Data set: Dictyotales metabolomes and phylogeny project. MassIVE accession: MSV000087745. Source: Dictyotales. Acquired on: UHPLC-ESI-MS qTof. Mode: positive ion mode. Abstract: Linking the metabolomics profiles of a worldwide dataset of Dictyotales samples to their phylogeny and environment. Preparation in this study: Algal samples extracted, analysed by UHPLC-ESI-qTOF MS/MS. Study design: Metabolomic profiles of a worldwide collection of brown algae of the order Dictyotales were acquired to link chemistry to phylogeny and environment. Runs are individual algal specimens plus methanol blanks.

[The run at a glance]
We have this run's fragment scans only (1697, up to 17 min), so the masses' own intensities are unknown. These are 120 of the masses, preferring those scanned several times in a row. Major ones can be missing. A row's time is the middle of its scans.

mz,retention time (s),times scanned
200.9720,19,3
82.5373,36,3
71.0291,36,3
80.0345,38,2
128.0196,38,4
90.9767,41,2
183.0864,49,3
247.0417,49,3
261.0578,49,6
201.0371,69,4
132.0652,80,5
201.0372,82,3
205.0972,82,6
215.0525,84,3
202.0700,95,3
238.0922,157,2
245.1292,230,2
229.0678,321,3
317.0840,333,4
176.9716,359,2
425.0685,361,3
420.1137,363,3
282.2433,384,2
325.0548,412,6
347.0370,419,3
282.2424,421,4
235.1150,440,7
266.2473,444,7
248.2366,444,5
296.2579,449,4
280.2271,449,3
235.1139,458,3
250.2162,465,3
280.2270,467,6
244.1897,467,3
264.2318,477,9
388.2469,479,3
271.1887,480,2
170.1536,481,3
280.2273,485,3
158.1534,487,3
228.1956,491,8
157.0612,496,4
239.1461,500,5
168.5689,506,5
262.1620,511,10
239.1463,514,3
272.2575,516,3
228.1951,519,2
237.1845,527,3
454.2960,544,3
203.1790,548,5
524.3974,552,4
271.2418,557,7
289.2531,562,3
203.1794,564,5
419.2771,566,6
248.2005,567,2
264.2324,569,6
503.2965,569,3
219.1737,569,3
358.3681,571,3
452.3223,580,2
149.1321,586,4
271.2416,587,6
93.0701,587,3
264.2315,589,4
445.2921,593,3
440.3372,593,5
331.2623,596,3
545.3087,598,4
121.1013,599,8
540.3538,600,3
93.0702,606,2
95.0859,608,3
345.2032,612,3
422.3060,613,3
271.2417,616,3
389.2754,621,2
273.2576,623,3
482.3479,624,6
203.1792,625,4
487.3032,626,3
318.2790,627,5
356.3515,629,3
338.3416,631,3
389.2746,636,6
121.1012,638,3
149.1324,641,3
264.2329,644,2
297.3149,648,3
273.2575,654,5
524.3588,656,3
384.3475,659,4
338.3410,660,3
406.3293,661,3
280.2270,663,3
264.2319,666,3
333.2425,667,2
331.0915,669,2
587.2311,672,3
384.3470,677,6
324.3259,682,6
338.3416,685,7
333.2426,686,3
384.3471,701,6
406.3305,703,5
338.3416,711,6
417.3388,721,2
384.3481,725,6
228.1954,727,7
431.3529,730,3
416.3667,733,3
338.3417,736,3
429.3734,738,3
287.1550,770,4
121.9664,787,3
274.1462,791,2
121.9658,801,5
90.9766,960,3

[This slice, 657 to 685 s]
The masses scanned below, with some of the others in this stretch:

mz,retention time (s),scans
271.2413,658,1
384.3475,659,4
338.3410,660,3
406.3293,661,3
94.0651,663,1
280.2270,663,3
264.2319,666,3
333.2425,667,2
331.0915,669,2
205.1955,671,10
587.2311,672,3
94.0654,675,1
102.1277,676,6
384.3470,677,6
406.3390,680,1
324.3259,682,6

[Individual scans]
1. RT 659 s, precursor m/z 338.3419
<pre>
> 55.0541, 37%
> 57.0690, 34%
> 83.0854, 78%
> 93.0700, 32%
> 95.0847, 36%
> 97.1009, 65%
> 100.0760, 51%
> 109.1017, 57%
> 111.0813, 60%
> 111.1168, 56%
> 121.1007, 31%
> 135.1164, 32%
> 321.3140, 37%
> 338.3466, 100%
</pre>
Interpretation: Tentative: FA 22:1 amide (C22H43NO, [M+H]+).
Peak formulas, by exact mass: 55.0541 = C4H7+; 57.0690 = C4H9+; 83.0854 = C6H11+; 93.0700 = C7H9+; 95.0847 = C7H11+; 97.1009 = C7H13+; 100.0760 = C5H10NO+; 109.1017 = C8H13+; 111.0813 = C7H11O+; 111.1168 = C8H15+; 121.1007 = C9H13+; 135.1164 = C10H15+; 321.3140 = C22H41O+

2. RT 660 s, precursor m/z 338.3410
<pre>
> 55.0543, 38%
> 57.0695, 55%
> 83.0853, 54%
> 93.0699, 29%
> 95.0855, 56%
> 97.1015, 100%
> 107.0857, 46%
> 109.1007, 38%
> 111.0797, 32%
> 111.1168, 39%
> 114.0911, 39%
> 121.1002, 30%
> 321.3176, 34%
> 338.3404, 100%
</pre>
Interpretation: Composition C22H44NO+; not identified further. Estimated probability 1.00. Class: Fatty Acyls.
Peak formulas, by exact mass: 55.0543 = C4H7+; 57.0695 = C4H9+; 83.0853 = C6H11+; 93.0699 = C7H9+; 95.0855 = C7H11+; 97.1015 = C7H13+; 107.0857 = C8H11+; 109.1007 = C8H13+; 111.0797 = C7H11O+; 111.1168 = C8H15+; 114.0911 = C6H12NO+; 121.1002 = C9H13+; 338.3404 = C22H44NO+ (precursor)

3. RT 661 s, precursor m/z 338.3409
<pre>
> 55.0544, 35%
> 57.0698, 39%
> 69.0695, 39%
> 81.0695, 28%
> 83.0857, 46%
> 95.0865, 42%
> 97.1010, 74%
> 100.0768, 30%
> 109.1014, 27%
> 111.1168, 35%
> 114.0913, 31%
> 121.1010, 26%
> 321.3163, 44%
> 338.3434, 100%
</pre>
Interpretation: Composition C22H44NO+; not identified further. Estimated probability 1.00. Class: Fatty Acyls.
Peak formulas, by exact mass: 55.0544 = C4H7+; 57.0698 = C4H9+; 69.0695 = C5H9+; 81.0695 = C6H9+; 83.0857 = C6H11+; 95.0865 = C7H11+; 97.1010 = C7H13+; 109.1014 = C8H13+; 111.1168 = C8H15+; 114.0913 = C6H12NO+; 121.1010 = C9H13+; 321.3163 = C22H41O+; 338.3434 = C22H44NO+ (precursor)

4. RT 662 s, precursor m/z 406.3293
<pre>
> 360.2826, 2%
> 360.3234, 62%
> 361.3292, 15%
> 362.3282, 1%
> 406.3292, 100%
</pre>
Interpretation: Composition C25H44NO3+; not identified further. This scan alone may not settle the call.

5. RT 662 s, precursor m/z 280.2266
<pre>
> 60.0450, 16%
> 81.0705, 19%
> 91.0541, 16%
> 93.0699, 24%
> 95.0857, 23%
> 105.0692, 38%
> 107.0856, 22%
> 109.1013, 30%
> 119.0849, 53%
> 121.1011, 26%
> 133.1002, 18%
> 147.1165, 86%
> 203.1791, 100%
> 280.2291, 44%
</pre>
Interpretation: Likely formula C17H29NO2 ([M+H]+, ion C17H30NO2+). Estimated probability 0.79.
Peak formulas, by exact mass: 60.0450 = C2H6NO+; 81.0705 = C6H9+; 91.0541 = C7H7+; 93.0699 = C7H9+; 95.0857 = C7H11+; 105.0692 = C8H9+; 107.0856 = C8H11+; 109.1013 = C8H13+; 119.0849 = C9H11+; 121.1011 = C9H13+; 147.1165 = C11H15+; 203.1791 = C15H23+; 280.2291 = C17H30NO2+ (precursor)

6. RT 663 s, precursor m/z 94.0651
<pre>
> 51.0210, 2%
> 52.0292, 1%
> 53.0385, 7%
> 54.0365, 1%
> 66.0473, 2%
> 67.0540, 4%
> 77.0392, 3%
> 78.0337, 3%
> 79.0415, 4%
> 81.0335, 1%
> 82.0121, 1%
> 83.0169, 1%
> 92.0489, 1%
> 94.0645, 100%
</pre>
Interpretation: Composition C6H8N+; not identified further. Estimated probability 1.00.
Peak formulas, by exact mass: 53.0385 = C4H5+; 67.0540 = C5H7+; 77.0392 = C6H5+; 78.0337 = C5H4N+; 79.0415 = C5H5N+•; 94.0645 = C6H8N+ (precursor)

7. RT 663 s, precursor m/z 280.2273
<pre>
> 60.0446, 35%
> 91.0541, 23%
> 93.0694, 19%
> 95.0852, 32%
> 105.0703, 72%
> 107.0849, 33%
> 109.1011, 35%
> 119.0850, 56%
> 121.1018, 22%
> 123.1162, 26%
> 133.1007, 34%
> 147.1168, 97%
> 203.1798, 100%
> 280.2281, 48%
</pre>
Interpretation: Composition C17H30NO2+; not identified further. Estimated probability 1.00.
Peak formulas, by exact mass: 60.0446 = C2H6NO+; 91.0541 = C7H7+; 93.0694 = C7H9+; 95.0852 = C7H11+; 105.0703 = C8H9+; 107.0849 = C8H11+; 109.1011 = C8H13+; 119.0850 = C9H11+; 121.1018 = C9H13+; 123.1162 = C9H15+; 133.1007 = C10H13+; 147.1168 = C11H15+; 203.1798 = C15H23+; 280.2281 = C17H30NO2+ (precursor)

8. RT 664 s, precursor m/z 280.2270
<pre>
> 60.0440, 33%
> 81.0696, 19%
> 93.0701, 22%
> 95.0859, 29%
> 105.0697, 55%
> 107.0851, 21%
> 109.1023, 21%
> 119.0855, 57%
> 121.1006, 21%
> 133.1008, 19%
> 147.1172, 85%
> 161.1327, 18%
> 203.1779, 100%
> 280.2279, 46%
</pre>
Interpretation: Likely formula C17H29NO2 ([M+H]+, ion C17H30NO2+). Estimated probability 0.79.
Peak formulas, by exact mass: 60.0440 = C2H6NO+; 81.0696 = C6H9+; 93.0701 = C7H9+; 95.0859 = C7H11+; 105.0697 = C8H9+; 107.0851 = C8H11+; 119.0855 = C9H11+; 121.1006 = C9H13+; 133.1008 = C10H13+; 147.1172 = C11H15+; 161.1327 = C12H17+; 280.2279 = C17H30NO2+ (precursor)

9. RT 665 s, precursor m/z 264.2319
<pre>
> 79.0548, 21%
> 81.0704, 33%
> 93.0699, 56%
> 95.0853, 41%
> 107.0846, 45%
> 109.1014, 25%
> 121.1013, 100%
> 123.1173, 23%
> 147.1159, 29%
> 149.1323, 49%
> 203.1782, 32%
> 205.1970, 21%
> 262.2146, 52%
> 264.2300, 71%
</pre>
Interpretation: Likely formula C17H29NO ([M+H]+, ion C17H30NO+). Estimated probability 0.70.
Peak formulas, by exact mass: 79.0548 = C6H7+; 81.0704 = C6H9+; 93.0699 = C7H9+; 95.0853 = C7H11+; 107.0846 = C8H11+; 109.1014 = C8H13+; 121.1013 = C9H13+; 123.1173 = C9H15+; 147.1159 = C11H15+; 149.1323 = C11H17+; 264.2300 = C17H30NO+ (precursor)

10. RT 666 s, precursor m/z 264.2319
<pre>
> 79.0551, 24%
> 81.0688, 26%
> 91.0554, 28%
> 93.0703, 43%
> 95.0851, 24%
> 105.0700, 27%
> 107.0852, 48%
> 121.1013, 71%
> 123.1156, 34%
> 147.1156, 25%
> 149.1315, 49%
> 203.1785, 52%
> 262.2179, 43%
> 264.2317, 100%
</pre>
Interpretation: Composition C17H30NO+; not identified further.

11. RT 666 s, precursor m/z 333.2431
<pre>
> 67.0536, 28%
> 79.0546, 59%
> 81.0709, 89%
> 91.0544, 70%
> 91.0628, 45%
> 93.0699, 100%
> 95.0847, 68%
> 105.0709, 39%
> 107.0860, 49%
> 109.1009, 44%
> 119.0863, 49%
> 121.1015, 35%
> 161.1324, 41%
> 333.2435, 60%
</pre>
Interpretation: Composition C21H33O3+; not identified further. Estimated probability 1.00.
Peak formulas, by exact mass: 67.0536 = C5H7+; 79.0546 = C6H7+; 81.0709 = C6H9+; 91.0544 = C7H7+; 93.0699 = C7H9+; 95.0847 = C7H11+; 105.0709 = C8H9+; 107.0860 = C8H11+; 109.1009 = C8H13+; 119.0863 = C9H11+; 121.1015 = C9H13+; 161.1324 = C12H17+; 333.2435 = C21H33O3+ (precursor)

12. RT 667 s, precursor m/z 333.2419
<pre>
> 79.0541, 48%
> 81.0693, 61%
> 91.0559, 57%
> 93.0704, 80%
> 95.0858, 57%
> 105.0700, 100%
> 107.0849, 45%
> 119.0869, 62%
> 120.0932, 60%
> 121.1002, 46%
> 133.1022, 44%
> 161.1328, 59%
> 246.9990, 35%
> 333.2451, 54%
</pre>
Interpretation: By mass alone: 161.1328 C12H17+, 107.0849 C8H11+, 105.0700 C8H9+, 95.0858 C7H11+, 93.0704 C7H9+, 81.0693 C6H9+, 79.0541 C6H7+.

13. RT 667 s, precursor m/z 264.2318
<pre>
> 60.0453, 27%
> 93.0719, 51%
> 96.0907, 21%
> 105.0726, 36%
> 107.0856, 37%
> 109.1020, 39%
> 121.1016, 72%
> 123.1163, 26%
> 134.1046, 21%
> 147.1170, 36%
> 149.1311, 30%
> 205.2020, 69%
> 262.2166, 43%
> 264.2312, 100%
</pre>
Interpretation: Composition C17H30NO+; not identified further.

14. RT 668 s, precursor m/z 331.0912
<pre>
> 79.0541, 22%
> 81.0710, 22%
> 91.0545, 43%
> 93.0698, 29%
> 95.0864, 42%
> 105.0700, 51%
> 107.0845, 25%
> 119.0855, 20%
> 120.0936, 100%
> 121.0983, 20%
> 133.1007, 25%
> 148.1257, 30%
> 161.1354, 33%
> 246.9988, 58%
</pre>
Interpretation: By mass alone: 133.1007 C10H13+, 119.0855 C9H11+, 105.0700 C8H9+, 95.0864 C7H11+, 93.0698 C7H9+, 91.0545 C7H7+, 79.0541 C6H7+. Candidate ion formulas, none certain: C12H21NaO7P+ 0.20.

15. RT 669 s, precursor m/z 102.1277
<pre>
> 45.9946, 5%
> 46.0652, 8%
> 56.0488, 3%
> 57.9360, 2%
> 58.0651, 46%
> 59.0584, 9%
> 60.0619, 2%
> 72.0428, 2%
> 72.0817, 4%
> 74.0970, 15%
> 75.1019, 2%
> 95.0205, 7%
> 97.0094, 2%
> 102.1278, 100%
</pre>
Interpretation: Tentatively Triethylamine, CCN(CC)CC (C6H15N, [M+H]+). Estimated probability 0.61. Class: Organonitrogen compounds. This scan alone may not settle the call.
Peak formulas, by exact mass: 46.0652 = C2H8N+; 58.0651 = C3H8N+; 72.0817 = C4H10N+; 74.0970 = C4H12N+; 102.1278 = C6H16N+ (precursor)
Possible structures for C6H15N [M+H]+ (probability): Triethylamine, CCN(CC)CC (0.61); other (0.39)

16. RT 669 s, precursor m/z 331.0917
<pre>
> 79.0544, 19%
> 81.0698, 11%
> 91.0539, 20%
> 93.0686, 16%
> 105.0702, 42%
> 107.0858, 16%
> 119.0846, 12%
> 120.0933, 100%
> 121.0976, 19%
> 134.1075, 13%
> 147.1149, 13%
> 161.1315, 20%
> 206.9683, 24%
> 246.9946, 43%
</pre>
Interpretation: By mass alone: 107.0858 C8H11+, 105.0702 C8H9+, 91.0539 C7H7+, 81.0698 C6H9+, 79.0544 C6H7+.

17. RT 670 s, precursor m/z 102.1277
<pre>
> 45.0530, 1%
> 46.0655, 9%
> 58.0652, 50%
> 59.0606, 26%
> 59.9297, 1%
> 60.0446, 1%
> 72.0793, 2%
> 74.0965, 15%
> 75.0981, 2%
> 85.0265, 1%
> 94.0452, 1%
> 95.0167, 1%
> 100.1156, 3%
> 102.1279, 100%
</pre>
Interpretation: Tentatively Triethylamine, CCN(CC)CC (C6H15N, [M+H]+). This scan alone may not settle the call. Estimated probability 0.61.
Peak formulas, by exact mass: 46.0655 = C2H8N+; 58.0652 = C3H8N+; 74.0965 = C4H12N+; 102.1279 = C6H16N+ (precursor)
Possible structures for C6H15N [M+H]+ (probability): Triethylamine, CCN(CC)CC (0.61); other (0.39)

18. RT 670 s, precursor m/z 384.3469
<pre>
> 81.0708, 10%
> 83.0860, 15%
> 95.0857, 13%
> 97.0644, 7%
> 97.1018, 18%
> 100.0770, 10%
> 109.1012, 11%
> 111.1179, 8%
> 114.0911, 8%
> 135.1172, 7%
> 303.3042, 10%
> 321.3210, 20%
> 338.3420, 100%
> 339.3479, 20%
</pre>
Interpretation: Likely formula C23H45NO3 ([M+H]+, ion C23H46NO3+). Estimated probability 0.98.
Peak formulas, by exact mass: 81.0708 = C6H9+; 83.0860 = C6H11+; 95.0857 = C7H11+; 97.0644 = C6H9O+; 97.1018 = C7H13+; 109.1012 = C8H13+; 114.0911 = C6H12NO+; 135.1172 = C10H15+; 303.3042 = C22H39+; 338.3420 = C22H44NO+

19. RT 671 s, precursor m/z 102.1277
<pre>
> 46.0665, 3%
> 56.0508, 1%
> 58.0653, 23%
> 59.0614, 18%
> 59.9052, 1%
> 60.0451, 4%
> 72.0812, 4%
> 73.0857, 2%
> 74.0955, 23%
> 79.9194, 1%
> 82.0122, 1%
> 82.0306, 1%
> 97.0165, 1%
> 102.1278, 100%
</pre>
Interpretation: Tentatively Triethylamine, CCN(CC)CC (C6H15N, [M+H]+). This scan alone may not settle the call. Estimated probability 0.61.
Peak formulas, by exact mass: 58.0653 = C3H8N+; 72.0812 = C4H10N+; 74.0955 = C4H12N+; 102.1278 = C6H16N+ (precursor)
Possible structures for C6H15N [M+H]+ (probability): Triethylamine, CCN(CC)CC (0.61); other (0.39)

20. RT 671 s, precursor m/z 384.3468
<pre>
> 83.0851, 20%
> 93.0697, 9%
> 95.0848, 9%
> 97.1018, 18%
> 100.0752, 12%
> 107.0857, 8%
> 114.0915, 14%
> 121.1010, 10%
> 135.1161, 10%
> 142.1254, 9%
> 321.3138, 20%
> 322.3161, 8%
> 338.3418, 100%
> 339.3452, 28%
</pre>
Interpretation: Likely formula C23H45NO3 ([M+H]+, ion C23H46NO3+). Estimated probability 0.99.
Peak formulas, by exact mass: 83.0851 = C6H11+; 93.0697 = C7H9+; 95.0848 = C7H11+; 97.1018 = C7H13+; 100.0752 = C5H10NO+; 107.0857 = C8H11+; 114.0915 = C6H12NO+; 121.1010 = C9H13+; 135.1161 = C10H15+; 321.3138 = C22H41O+; 338.3418 = C22H44NO+

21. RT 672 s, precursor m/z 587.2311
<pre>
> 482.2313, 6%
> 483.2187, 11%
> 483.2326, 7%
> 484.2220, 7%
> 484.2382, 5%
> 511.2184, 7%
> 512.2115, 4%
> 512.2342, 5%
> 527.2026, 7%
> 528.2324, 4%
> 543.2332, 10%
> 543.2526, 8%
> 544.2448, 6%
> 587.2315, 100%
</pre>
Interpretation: Best ion formula, uncertain: C25H40NaO14+. This scan alone may not settle the call.

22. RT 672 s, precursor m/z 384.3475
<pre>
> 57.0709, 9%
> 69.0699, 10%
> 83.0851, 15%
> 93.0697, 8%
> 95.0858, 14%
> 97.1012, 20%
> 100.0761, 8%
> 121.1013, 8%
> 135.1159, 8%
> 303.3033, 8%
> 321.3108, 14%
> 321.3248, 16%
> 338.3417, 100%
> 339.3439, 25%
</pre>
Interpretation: Likely formula C23H45NO3 ([M+H]+, ion C23H46NO3+). Estimated probability 0.98.
Peak formulas, by exact mass: 69.0699 = C5H9+; 83.0851 = C6H11+; 93.0697 = C7H9+; 95.0858 = C7H11+; 97.1012 = C7H13+; 100.0761 = C5H10NO+; 121.1013 = C9H13+; 135.1159 = C10H15+; 303.3033 = C22H39+; 338.3417 = C22H44NO+

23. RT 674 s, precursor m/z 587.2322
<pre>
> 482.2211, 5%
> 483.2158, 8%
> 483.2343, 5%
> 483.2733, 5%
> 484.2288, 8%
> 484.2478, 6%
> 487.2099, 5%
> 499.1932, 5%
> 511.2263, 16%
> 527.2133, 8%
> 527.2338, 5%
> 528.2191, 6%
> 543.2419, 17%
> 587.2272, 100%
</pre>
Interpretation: Best ion formula, uncertain: C25H40NaO14+. This scan alone may not settle the call.

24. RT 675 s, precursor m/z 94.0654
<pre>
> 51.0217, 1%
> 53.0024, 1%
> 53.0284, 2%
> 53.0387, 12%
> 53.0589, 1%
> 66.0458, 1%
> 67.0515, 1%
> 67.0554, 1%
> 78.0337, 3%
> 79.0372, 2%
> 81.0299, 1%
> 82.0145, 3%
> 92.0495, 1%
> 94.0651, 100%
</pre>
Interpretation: Composition C6H8N+; not identified further. Estimated probability 0.98. Class: Pyridines and derivatives. This scan alone may not settle the call.
Peak formulas, by exact mass: 53.0387 = C4H5+; 78.0337 = C5H4N+; 94.0651 = C6H8N+ (precursor)

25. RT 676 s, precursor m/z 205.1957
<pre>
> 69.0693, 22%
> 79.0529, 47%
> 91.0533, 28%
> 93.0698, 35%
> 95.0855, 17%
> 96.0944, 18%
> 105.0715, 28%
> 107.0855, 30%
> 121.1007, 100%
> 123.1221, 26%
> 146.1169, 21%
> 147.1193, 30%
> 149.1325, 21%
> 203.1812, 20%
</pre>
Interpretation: Composition C15H25+; not identified further.

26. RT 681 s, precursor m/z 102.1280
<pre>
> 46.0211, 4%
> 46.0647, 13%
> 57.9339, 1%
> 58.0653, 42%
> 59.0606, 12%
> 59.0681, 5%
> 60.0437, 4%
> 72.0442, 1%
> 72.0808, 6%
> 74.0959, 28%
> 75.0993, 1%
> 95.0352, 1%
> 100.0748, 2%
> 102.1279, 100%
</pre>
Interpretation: [M+H]+ of C6H15N, probably Triethylamine, CCN(CC)CC. Estimated probability 0.81.
Peak formulas, by exact mass: 46.0647 = C2H8N+; 58.0653 = C3H8N+; 72.0808 = C4H10N+; 74.0959 = C4H12N+; 102.1279 = C6H16N+ (precursor)
Possible structures for C6H15N [M+H]+ (probability): Triethylamine, CCN(CC)CC (0.81); other (0.19)

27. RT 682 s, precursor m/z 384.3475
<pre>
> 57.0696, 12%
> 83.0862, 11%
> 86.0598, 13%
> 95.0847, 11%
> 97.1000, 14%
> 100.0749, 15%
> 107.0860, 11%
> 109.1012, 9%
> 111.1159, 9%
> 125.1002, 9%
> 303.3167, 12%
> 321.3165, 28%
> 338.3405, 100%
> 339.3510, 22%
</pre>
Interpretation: Composition C23H46NO3+; not identified further. Estimated probability 0.99.
Peak formulas, by exact mass: 57.0696 = C4H9+; 83.0862 = C6H11+; 86.0598 = C4H8NO+; 95.0847 = C7H11+; 100.0749 = C5H10NO+; 107.0860 = C8H11+; 109.1012 = C8H13+; 111.1159 = C8H15+; 321.3165 = C22H41O+; 338.3405 = C22H44NO+

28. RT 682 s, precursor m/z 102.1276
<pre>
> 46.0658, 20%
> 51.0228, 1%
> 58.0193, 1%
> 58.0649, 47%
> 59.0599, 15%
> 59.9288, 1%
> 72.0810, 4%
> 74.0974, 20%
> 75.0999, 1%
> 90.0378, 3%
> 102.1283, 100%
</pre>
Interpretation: [M+H]+ of C6H15N, probably Triethylamine, CCN(CC)CC. Estimated probability 0.82.
Peak formulas, by exact mass: 46.0658 = C2H8N+; 58.0649 = C3H8N+; 72.0810 = C4H10N+; 74.0974 = C4H12N+; 102.1283 = C6H16N+ (precursor)
Possible structures for C6H15N [M+H]+ (probability): Triethylamine, CCN(CC)CC (0.82); other (0.18)

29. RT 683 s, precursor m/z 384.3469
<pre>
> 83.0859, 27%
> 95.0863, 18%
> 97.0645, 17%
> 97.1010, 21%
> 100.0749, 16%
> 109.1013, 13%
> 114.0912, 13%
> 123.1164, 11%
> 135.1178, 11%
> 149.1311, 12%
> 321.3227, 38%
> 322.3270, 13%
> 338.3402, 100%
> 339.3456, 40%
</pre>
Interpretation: Likely formula C23H45NO3 ([M+H]+, ion C23H46NO3+). Estimated probability 0.73.
Peak formulas, by exact mass: 83.0859 = C6H11+; 95.0863 = C7H11+; 97.0645 = C6H9O+; 97.1010 = C7H13+; 100.0749 = C5H10NO+; 109.1013 = C8H13+; 114.0912 = C6H12NO+; 123.1164 = C9H15+; 135.1178 = C10H15+; 338.3402 = C22H44NO+

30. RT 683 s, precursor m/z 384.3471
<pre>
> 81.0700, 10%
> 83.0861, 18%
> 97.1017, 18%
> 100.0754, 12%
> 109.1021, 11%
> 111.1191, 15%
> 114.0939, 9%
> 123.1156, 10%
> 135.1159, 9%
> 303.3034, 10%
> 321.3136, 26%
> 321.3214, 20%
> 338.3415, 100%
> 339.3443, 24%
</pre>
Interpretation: Composition C23H46NO3+; not identified further. Estimated probability 1.00.
Peak formulas, by exact mass: 81.0700 = C6H9+; 83.0861 = C6H11+; 97.1017 = C7H13+; 100.0754 = C5H10NO+; 109.1021 = C8H13+; 135.1159 = C10H15+; 303.3034 = C22H39+; 321.3136 = C22H41O+; 338.3415 = C22H44NO+

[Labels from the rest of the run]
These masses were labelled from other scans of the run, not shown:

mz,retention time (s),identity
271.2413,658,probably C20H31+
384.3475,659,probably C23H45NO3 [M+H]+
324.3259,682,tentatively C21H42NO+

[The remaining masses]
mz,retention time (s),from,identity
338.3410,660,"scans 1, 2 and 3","tentatively FA 22:1 amide or an isomer, C22H43NO [M+H]+, usually a lab contaminant"
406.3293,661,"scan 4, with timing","probably C25H44NO3+, though it may just be [M+Na]+ of the molecule that gives 384.3475 (C23H45NO3)"
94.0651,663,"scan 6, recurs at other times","C6H8N+ (perhaps background, or a peak's tail)"
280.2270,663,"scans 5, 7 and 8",probably C17H29NO2 [M+H]+
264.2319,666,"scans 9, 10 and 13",probably C17H29NO [M+H]+
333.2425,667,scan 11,C21H33O3+
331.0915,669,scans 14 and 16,no label
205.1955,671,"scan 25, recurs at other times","probably C15H25+ (perhaps background, or a peak's tail)"
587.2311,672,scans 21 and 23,tentatively C25H40NaO14+
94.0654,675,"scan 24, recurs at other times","probably C6H8N+ (perhaps background, or a peak's tail)"
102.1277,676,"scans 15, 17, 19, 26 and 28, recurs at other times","likely Triethylamine, C6H15N [M+H]+, usually a lab contaminant (perhaps background, or a peak's tail)"
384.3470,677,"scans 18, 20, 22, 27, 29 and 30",probably C23H45NO3 [M+H]+
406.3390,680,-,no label